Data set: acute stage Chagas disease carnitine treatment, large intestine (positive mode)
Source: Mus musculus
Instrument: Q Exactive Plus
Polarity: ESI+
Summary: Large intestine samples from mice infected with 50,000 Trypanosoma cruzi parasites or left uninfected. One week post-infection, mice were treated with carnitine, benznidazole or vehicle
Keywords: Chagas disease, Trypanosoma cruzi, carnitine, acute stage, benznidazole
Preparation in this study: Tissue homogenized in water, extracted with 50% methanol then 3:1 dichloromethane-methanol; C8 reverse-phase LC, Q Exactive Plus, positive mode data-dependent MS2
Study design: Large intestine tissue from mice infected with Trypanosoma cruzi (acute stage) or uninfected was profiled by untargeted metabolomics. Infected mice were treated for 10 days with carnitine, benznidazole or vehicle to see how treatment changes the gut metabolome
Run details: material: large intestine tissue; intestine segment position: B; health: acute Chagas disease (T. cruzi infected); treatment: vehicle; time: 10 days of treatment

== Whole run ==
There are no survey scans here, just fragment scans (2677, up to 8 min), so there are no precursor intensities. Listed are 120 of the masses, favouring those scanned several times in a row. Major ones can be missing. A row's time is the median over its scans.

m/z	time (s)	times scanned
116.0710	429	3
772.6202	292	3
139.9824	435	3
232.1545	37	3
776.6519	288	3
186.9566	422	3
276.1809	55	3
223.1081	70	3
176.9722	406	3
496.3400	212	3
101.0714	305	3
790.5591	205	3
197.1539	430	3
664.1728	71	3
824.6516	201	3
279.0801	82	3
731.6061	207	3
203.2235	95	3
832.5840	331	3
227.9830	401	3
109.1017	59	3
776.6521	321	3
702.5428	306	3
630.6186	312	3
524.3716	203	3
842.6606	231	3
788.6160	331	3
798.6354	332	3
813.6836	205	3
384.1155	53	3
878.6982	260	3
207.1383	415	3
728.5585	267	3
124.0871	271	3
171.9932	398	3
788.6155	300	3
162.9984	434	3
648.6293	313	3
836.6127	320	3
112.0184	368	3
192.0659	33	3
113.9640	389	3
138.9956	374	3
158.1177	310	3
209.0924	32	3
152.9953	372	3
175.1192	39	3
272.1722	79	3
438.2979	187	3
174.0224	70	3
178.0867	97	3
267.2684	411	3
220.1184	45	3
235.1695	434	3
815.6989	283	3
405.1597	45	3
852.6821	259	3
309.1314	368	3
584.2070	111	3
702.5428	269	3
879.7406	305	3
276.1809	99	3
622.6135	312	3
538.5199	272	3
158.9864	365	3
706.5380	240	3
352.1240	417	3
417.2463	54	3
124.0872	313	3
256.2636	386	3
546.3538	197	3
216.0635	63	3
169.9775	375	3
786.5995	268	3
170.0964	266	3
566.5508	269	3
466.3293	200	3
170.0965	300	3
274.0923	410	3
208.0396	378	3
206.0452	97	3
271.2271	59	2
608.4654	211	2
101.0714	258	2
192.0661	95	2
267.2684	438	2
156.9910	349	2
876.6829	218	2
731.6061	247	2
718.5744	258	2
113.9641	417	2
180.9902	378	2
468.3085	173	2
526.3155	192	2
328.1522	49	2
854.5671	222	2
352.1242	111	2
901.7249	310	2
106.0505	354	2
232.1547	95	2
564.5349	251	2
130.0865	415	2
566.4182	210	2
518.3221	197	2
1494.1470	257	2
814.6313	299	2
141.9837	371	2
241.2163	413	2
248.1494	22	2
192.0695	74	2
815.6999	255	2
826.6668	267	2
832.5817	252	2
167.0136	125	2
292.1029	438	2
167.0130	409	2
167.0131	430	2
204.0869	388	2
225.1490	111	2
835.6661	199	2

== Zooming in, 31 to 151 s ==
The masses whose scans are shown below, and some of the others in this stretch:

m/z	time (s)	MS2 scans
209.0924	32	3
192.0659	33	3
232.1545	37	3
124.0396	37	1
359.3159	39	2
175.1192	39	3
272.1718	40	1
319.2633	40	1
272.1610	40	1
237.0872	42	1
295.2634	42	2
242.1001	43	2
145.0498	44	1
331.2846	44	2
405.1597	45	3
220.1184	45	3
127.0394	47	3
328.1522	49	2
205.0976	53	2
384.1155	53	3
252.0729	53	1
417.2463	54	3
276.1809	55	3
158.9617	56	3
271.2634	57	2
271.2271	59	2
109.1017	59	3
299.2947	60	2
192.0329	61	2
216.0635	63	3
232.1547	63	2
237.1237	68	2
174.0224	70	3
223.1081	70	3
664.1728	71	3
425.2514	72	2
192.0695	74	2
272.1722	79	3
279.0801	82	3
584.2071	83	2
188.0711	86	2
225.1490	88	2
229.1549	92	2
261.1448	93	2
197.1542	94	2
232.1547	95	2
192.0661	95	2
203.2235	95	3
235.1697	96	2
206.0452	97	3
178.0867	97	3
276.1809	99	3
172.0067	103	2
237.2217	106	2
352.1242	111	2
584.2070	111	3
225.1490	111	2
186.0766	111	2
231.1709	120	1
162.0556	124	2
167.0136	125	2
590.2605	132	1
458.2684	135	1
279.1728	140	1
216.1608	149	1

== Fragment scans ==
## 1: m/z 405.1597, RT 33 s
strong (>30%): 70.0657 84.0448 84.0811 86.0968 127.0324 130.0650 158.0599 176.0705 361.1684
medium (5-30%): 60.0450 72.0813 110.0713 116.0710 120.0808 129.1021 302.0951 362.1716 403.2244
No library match. Formula candidates: C19H25N4O4S+, score 0.39. Low-mass fragments fit 130.0650 C9H8N+, 120.0808 C8H10N+, 116.0710 C5H10NO2+, 110.0713 C5H8N3+, 86.0968 C5H12N+, 84.0811 C5H10N+, 84.0448 C4H6NO+, 72.0813 C4H10N+, 70.0657 C4H8N+, 60.0450 C2H6NO+.

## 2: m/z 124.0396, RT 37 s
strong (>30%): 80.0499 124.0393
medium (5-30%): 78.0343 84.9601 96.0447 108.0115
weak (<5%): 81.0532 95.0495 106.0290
[M+H]+ of C6H5NO2; a weak lead is nicotinic acid, O=C(O)c1cccnc1 or something close to it. Estimated probability 0.70. Class: Pyridines and derivatives.
Peaks: m/z 78.0343 C5H4N+ (CH2O2 lost); m/z 80.0499 C5H6N+ (CO2 lost); m/z 96.0447 C5H6NO+ (CO lost); m/z 106.0290 C6H4NO+ (H2O lost); m/z 124.0393 precursor
Structure candidates for C6H5NO2 [M+H]+, most likely first: nicotinic acid, O=C(O)c1cccnc1 45%; something else 55%

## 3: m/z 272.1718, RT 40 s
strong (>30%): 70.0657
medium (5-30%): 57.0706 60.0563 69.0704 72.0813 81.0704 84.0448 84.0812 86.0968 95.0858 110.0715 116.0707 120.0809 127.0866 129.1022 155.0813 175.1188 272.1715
C11H22N5O3+; most likely C11H21N5O3 as [M+H]+. No structure assigned. Estimated probability 0.97.
Peaks: m/z 57.0706 C4H9+; m/z 69.0704 C5H9+; m/z 70.0657 C4H8N+; m/z 72.0813 C4H10N+; m/z 81.0704 C6H9+; m/z 84.0448 C4H6NO+; m/z 84.0812 C5H10N+; m/z 86.0968 C5H12N+; m/z 95.0858 C7H11+; m/z 110.0715 C5H8N3+; m/z 116.0707 C5H10NO2+; m/z 120.0809 C8H10N+; m/z 127.0866 C6H11N2O+; m/z 129.1022 C6H13N2O+; m/z 155.0813 C7H11N2O2+; m/z 175.1188 C6H15N4O2+ (C5H7NO lost); m/z 272.1715 precursor

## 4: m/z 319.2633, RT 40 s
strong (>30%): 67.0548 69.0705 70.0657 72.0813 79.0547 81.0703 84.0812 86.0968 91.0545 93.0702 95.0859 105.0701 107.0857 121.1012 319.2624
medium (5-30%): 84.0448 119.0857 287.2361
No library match. Formula: undetermined. Low-mass fragments fit 121.1012 C9H13+, 119.0857 C9H11+, 107.0857 C8H11+, 105.0701 C8H9+, 95.0859 C7H11+, 93.0702 C7H9+, 91.0545 C7H7+, 86.0968 C5H12N+, 84.0812 C5H10N+, 84.0448 C4H6NO+, 81.0703 C6H9+, 79.0547 C6H7+, 72.0813 C4H10N+, 70.0657 C4H8N+, 69.0705 C5H9+, 67.0548 C5H7+.

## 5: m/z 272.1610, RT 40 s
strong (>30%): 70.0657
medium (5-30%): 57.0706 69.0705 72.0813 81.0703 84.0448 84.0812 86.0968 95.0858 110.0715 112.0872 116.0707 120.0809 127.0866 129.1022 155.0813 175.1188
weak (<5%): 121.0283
C12H22N3O4+; most likely C12H21N3O4 as [M+H]+. No structure assigned. Estimated probability 0.95.
Peaks: m/z 57.0706 C4H9+; m/z 69.0705 C5H9+; m/z 70.0657 C4H8N+; m/z 72.0813 C4H10N+; m/z 81.0703 C6H9+; m/z 84.0448 C4H6NO+; m/z 84.0812 C5H10N+; m/z 86.0968 C5H12N+; m/z 95.0858 C7H11+; m/z 110.0715 C5H8N3+; m/z 112.0872 C5H10N3+; m/z 116.0707 C5H10NO2+; m/z 120.0809 C8H10N+; m/z 121.0283 C7H5O2+; m/z 127.0866 C6H11N2O+; m/z 129.1022 C6H13N2O+; m/z 155.0813 C7H11N2O2+

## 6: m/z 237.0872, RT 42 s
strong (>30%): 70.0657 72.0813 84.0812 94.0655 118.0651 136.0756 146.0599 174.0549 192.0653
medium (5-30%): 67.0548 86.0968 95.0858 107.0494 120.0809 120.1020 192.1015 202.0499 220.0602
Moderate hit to Formylkynurenine, NC(CC(=O)c1ccccc1NC=O)C(=O)O; C11H12N2O4 as [M+H]+. The formula is firmer than the structure.
Peaks: m/z 70.0657 C4H8N+; m/z 84.0812 C5H10N+; m/z 94.0655 C6H8N+; m/z 118.0651 C8H8N+; m/z 136.0756 C8H10NO+; m/z 146.0599 C9H8NO+ (C2H5NO3 lost); m/z 174.0549 C10H8NO2+ (CH5NO2 lost); m/z 192.0653 C10H10NO3+ (CH3NO lost); m/z 202.0499 C11H8NO3+ (H2O + NH3 lost); m/z 220.0602 C11H10NO4+ (NH3 lost)

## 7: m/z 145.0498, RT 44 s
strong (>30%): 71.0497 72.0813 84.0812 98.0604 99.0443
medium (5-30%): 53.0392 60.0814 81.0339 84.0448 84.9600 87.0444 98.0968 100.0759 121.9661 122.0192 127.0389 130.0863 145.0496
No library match. Formula: undetermined. Neutral losses: H2O to 127.0389, CH2O2 to 99.0443, CH2O2 + H2O to 81.0339, C2H2O3 to 71.0497. Low-mass fragments fit 99.0443 C5H7O2+, 87.0444 C4H7O2+, 84.0448 C4H6NO+, 81.0339 C5H5O+, 71.0497 C4H7O+, 53.0392 C4H5+.

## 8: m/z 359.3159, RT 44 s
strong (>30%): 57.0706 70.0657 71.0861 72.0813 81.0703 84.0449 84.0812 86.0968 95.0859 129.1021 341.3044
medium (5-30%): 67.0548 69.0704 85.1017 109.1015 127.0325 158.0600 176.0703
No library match. Formula: undetermined. Low-mass fragments fit 109.1015 C8H13+, 95.0859 C7H11+, 86.0968 C5H12N+, 85.1017 C6H13+, 84.0812 C5H10N+, 84.0449 C4H6NO+, 81.0703 C6H9+, 72.0813 C4H10N+, 71.0861 C5H11+, 70.0657 C4H8N+, 69.0704 C5H9+, 67.0548 C5H7+, 57.0706 C4H9+.

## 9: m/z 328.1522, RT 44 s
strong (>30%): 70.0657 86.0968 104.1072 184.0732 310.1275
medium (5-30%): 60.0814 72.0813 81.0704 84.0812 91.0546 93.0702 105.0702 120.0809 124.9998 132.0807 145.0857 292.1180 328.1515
Tentatively the lipid LPC 4:0 (C12H26NO7P, [M+H]+). This scan alone may not settle the call. Estimated probability 0.59.
Peaks: m/z 60.0814 C3H10N+; m/z 70.0657 C4H8N+; m/z 72.0813 C4H10N+; m/z 81.0704 C6H9+; m/z 84.0812 C5H10N+; m/z 86.0968 C5H12N+; m/z 91.0546 C7H7+; m/z 93.0702 C7H9+; m/z 104.1072 C5H14NO+; m/z 105.0702 C8H9+; m/z 120.0809 C8H10N+; m/z 124.9998 C2H6O4P+; m/z 132.0807 C9H10N+; m/z 145.0857 C7H13O3+; m/z 184.0732 C5H15NO4P+; m/z 328.1515 precursor

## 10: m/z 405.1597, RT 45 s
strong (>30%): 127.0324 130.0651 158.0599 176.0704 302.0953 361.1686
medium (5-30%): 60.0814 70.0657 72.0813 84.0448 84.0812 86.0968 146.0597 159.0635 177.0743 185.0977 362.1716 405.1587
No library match. Formula candidates: C19H25N4O4S+, score 0.50. Low-mass fragments fit 130.0651 C9H8N+, 86.0968 C5H12N+, 84.0812 C5H10N+, 84.0448 C4H6NO+, 72.0813 C4H10N+, 70.0657 C4H8N+, 60.0814 C3H10N+.

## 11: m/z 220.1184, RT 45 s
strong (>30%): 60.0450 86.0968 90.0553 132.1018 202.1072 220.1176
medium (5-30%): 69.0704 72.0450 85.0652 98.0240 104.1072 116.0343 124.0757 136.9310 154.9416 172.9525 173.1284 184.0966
[M+H]+ of C9H17NO5, probably pantothenic acid, CC(C)(CO)C(O)C(=O)NCCC(=O)O. Estimated probability 0.81.
Peaks: m/z 60.0450 C2H6NO+; m/z 69.0704 C5H9+; m/z 72.0450 C3H6NO+; m/z 85.0652 C5H9O+; m/z 86.0968 C5H12N+; m/z 90.0553 C3H8NO2+; m/z 98.0240 C4H4NO2+; m/z 104.1072 C5H14NO+; m/z 116.0343 C4H6NO3+; m/z 124.0757 C7H10NO+; m/z 132.1018 C6H14NO2+ (C3H4O3 lost); m/z 184.0966 C9H14NO3+ (2 H2O lost); m/z 202.1072 C9H16NO4+ (H2O lost); m/z 220.1176 precursor
Structure candidates for C9H17NO5 [M+H]+, most likely first: pantothenic acid, CC(C)(CO)C(O)C(=O)NCCC(=O)O 81%; something else 19%

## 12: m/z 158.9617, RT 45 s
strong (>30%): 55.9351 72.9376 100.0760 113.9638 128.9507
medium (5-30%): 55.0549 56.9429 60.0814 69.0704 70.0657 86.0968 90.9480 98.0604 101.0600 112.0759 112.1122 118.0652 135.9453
Reads as salt cluster ion. Estimated probability 0.95.

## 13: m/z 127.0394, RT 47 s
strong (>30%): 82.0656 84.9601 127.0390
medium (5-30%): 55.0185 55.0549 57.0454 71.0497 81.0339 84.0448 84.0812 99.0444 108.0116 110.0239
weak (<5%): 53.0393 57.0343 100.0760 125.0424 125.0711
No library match. Formula: undetermined. Neutral losses: CO to 99.0444, CH2O2 to 81.0339, C2H2O3 to 53.0393. Low-mass fragments fit 99.0444 C5H7O2+, 81.0339 C5H5O+, 71.0497 C4H7O+, 57.0454 C2H5N2+, 57.0343 C3H5O+, 55.0549 C4H7+, 55.0185 C3H3O+, 53.0393 C4H5+.

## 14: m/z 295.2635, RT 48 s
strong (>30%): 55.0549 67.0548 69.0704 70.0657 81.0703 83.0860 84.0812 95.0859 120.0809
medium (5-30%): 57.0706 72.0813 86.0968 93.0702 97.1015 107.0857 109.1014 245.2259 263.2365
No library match. Formula: undetermined. Low-mass fragments fit 109.1014 C8H13+, 107.0857 C8H11+, 97.1015 C7H13+, 95.0859 C7H11+, 93.0702 C7H9+, 86.0968 C5H12N+, 84.0812 C5H10N+, 83.0860 C6H11+, 81.0703 C6H9+, 72.0813 C4H10N+, 70.0657 C4H8N+, 69.0704 C5H9+, 67.0548 C5H7+, 57.0706 C4H9+, 55.0549 C4H7+.

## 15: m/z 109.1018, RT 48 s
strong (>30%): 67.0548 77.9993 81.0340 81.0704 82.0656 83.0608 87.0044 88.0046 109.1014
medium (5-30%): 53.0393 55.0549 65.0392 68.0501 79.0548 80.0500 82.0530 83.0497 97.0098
The ion is C8H13+. Possibly formed in the source. Some main peaks are unassigned, so the spectrum may be mixed.

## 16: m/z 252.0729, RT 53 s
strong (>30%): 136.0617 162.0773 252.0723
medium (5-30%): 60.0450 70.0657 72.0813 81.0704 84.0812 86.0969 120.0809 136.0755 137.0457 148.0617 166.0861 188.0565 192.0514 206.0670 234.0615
The ion is C9H10N5O4+. Estimated probability 1.00. Class: Carboxylic acids and derivatives.
Peaks: m/z 60.0450 C2H6NO+; m/z 81.0704 C6H9+; m/z 136.0617 C5H6N5+; m/z 137.0457 C5H5N4O+; m/z 162.0773 C7H8N5+ (C2H2O4 lost); m/z 166.0861 C7H10N4O+•; m/z 188.0565 C8H6N5O+ (CH2O2 + H2O lost); m/z 192.0514 C7H6N5O2+ (C2H4O2 lost); m/z 206.0670 C8H8N5O2+ (CH2O2 lost); m/z 234.0615 C9H8N5O3+ (H2O lost); m/z 252.0723 precursor

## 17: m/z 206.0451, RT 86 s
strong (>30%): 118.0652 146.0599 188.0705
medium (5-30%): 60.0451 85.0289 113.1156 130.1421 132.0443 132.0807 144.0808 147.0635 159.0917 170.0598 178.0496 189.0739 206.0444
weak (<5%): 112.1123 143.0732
Ion formula probably C10H8NO4+. Estimated probability 0.79.
Peaks: m/z 85.0289 C4H5O2+; m/z 118.0652 C8H8N+ (C2O4 lost); m/z 132.0443 C8H6NO+ (C2H2O3 lost); m/z 178.0496 C9H8NO3+ (CO lost); m/z 206.0444 precursor

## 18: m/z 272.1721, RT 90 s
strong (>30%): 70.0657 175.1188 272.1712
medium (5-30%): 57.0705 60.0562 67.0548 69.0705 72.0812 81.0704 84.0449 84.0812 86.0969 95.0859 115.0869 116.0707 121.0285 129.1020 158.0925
C11H22N5O3+; most likely C11H21N5O3 as [M+H]+. No structure assigned. Estimated probability 0.99.
Peaks: m/z 57.0705 C4H9+; m/z 67.0548 C5H7+; m/z 69.0705 C5H9+; m/z 70.0657 C4H8N+; m/z 72.0812 C4H10N+; m/z 81.0704 C6H9+; m/z 84.0449 C4H6NO+; m/z 84.0812 C5H10N+; m/z 86.0969 C5H12N+; m/z 95.0859 C7H11+; m/z 115.0869 C5H11N2O+; m/z 116.0707 C5H10NO2+; m/z 121.0285 C7H5O2+; m/z 129.1020 C6H13N2O+; m/z 158.0925 C6H12N3O2+; m/z 175.1188 C6H15N4O2+ (C5H7NO lost); m/z 272.1712 precursor

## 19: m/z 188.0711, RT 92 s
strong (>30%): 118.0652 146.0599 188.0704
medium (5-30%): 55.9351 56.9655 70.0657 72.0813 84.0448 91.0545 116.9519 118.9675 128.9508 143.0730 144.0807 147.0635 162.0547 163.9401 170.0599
The ion is C11H10NO2+. Estimated probability 1.00.
Peaks: m/z 84.0448 C4H6NO+; m/z 91.0545 C7H7+ (C4H3NO2 lost); m/z 118.0652 C8H8N+ (C3H2O2 lost); m/z 144.0807 C10H10N+ (CO2 lost); m/z 146.0599 C9H8NO+ (C2H2O lost); m/z 162.0547 C9H8NO2+ (C2H2 lost); m/z 170.0599 C11H8NO+ (H2O lost); m/z 188.0704 precursor

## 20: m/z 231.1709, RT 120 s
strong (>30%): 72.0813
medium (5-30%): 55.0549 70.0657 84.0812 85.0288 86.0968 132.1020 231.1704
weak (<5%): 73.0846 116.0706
Ion formula probably C11H23N2O3+. Estimated probability 0.65.
Peaks: m/z 55.0549 C4H7+; m/z 70.0657 C4H8N+; m/z 72.0813 C4H10N+; m/z 84.0812 C5H10N+; m/z 85.0288 C4H5O2+; m/z 86.0968 C5H12N+; m/z 116.0706 C5H10NO2+; m/z 132.1020 C6H14NO2+ (C5H9NO lost); m/z 231.1704 precursor

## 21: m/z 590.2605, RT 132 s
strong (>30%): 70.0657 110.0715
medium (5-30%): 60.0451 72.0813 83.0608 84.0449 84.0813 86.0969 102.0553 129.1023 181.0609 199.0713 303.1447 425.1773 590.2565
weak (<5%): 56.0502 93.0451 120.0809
C26H36N7O9+; most likely C26H35N7O9 as [M+H]+. No structure assigned. Estimated probability 0.93.
Peaks: m/z 56.0502 C3H6N+; m/z 60.0451 C2H6NO+; m/z 70.0657 C4H8N+; m/z 72.0813 C4H10N+; m/z 83.0608 C4H7N2+; m/z 84.0449 C4H6NO+; m/z 84.0813 C5H10N+; m/z 86.0969 C5H12N+; m/z 93.0451 C5H5N2+; m/z 102.0553 C4H8NO2+; m/z 110.0715 C5H8N3+; m/z 120.0809 C8H10N+; m/z 129.1023 C6H13N2O+; m/z 181.0609 C8H9N2O3+; m/z 199.0713 C8H11N2O4+; m/z 425.1773 C17H25N6O7+; m/z 590.2565 precursor
Structure candidates for C26H35N7O9 [M+H]+, most likely first: CC(NC(=O)C(NC(=O)C(N)CC(=O)O)C(C)O)C(=O)NC(Cc1cnc[nH]1)C(=O)NC(Cc1ccccc1)C(=O)O (in silico) 4%; CC(NC(=O)C(CCC(=O)O)NC(=O)C(N)CO)C(=O)NC(Cc1cnc[nH]1)C(=O)NC(Cc1ccccc1)C(=O)O (in silico) 3%; CC(NC(=O)C(CO)NC(=O)C(N)CCC(=O)O)C(=O)NC(Cc1cnc[nH]1)C(=O)NC(Cc1ccccc1)C(=O)O (in silico) 3%; something else 90%

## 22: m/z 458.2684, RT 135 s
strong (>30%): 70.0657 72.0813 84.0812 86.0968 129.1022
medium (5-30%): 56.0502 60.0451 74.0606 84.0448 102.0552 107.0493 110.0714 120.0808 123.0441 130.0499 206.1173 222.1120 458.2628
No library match. Formula candidates: C22H40N3O5S+, score 0.30. Low-mass fragments fit 130.0499 C5H8NO3+, 120.0808 C8H10N+, 110.0714 C5H8N3+, 107.0493 C7H7O+, 102.0552 C4H8NO2+, 86.0968 C5H12N+, 84.0812 C5H10N+, 84.0448 C4H6NO+, 74.0606 C3H8NO+, 72.0813 C4H10N+, 70.0657 C4H8N+, 60.0451 C2H6NO+, 56.0502 C3H6N+.

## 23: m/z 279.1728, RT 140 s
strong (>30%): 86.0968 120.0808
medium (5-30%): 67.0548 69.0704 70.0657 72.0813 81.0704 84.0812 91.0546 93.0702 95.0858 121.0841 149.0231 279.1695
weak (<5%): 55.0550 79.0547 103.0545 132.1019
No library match. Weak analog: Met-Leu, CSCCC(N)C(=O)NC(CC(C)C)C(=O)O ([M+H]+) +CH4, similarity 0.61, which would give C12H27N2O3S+. Formula candidates: C12H27N2O3S+, score 0.12. Low-mass fragments fit 95.0858 C7H11+, 93.0702 C7H9+, 91.0546 C7H7+, 86.0968 C5H12N+, 84.0812 C5H10N+, 81.0704 C6H9+, 72.0813 C4H10N+, 70.0657 C4H8N+, 69.0704 C5H9+, 67.0548 C5H7+.

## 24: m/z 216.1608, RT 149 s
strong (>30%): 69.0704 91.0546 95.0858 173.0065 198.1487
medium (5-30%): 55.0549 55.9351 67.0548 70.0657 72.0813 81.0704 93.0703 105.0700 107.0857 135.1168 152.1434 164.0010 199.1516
The ion is C11H22NO3+. Estimated probability 0.92.
Peaks: m/z 55.0549 C4H7+; m/z 67.0548 C5H7+; m/z 69.0704 C5H9+; m/z 70.0657 C4H8N+; m/z 72.0813 C4H10N+; m/z 81.0704 C6H9+; m/z 91.0546 C7H7+; m/z 93.0703 C7H9+; m/z 95.0858 C7H11+; m/z 105.0700 C8H9+; m/z 107.0857 C8H11+; m/z 135.1168 C10H15+; m/z 152.1434 C10H18N+ (CH2O2 + H2O lost); m/z 198.1487 C11H20NO2+ (H2O lost)

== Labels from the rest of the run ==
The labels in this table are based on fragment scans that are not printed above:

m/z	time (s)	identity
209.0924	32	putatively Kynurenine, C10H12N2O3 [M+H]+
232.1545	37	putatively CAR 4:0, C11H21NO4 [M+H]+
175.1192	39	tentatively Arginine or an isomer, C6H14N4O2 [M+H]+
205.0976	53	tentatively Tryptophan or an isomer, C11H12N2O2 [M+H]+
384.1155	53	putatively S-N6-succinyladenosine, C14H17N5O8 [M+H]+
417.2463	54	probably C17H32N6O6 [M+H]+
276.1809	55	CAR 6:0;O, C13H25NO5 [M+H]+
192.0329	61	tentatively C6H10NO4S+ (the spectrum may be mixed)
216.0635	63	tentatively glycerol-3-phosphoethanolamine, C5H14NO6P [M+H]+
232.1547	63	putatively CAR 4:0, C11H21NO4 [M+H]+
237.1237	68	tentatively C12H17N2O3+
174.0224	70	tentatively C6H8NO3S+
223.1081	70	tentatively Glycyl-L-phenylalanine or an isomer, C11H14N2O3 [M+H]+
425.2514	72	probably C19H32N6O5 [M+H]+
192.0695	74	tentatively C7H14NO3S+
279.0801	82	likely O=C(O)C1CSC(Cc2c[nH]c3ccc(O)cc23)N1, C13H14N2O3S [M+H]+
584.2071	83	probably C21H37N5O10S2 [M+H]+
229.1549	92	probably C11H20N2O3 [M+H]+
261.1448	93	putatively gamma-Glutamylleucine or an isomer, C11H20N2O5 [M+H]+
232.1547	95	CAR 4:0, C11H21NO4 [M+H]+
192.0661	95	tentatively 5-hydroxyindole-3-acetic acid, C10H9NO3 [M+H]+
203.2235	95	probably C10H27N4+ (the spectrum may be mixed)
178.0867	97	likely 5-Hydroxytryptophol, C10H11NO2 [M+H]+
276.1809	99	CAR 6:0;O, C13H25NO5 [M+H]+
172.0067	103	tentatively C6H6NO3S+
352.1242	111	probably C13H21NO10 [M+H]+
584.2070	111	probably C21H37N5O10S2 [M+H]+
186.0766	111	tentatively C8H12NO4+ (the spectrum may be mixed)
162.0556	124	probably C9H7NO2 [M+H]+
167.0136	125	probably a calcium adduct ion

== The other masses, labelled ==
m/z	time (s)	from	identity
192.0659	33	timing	probably [M+H-NH3]+ of the molecule that gives 209.0924 (putatively Kynurenine)
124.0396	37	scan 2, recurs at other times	tentatively nicotinic acid or an isomer, C6H5NO2 [M+H]+ (perhaps background, or a peak's tail)
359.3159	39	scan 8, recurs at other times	unknown (perhaps background, or a peak's tail)
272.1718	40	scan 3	probably C11H21N5O3 [M+H]+
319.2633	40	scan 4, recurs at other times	unknown (perhaps background, or a peak's tail)
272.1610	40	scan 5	probably C12H21N3O4 [M+H]+
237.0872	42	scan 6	tentatively Formylkynurenine or an isomer, C11H12N2O4 [M+H]+
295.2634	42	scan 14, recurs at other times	unknown (perhaps background, or a peak's tail)
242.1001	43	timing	probably [M+Na]+ of the molecule that gives 220.1184 (likely pantothenic acid)
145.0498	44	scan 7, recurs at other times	unknown (perhaps background, or a peak's tail)
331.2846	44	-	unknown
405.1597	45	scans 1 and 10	unknown
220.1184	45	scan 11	likely pantothenic acid, C9H17NO5 [M+H]+
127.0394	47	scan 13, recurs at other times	unknown (perhaps background, or a peak's tail)
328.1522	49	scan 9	tentatively LPC 4:0, C12H26NO7P [M+H]+
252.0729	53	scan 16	C9H10N5O4+
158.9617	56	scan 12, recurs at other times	probably a salt cluster ion (perhaps background, or a peak's tail)
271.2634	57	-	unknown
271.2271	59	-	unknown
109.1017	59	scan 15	probably C8H13+ (the spectrum may be mixed)
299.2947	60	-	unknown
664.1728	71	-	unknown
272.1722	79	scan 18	probably C11H21N5O3 [M+H]+
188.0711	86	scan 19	C11H10NO2+
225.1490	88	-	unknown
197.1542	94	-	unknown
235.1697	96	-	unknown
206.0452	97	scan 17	tentatively C10H8NO4+
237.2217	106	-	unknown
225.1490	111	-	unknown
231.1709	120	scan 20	tentatively C11H23N2O3+
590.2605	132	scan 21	probably C26H35N7O9 [M+H]+
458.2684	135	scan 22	unknown
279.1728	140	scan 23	unknown
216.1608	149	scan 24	C11H22NO3+

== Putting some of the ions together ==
- At 32 s, 2 masses probably come from one molecule, putatively Kynurenine (C10H12N2O3): 209.0924 [M+H]+ and 192.0659 [M+H-NH3]+.
- At 45 s, 2 masses probably come from one molecule, likely pantothenic acid (C9H17NO5): 220.1184 [M+H]+ and 242.1001 [M+Na]+.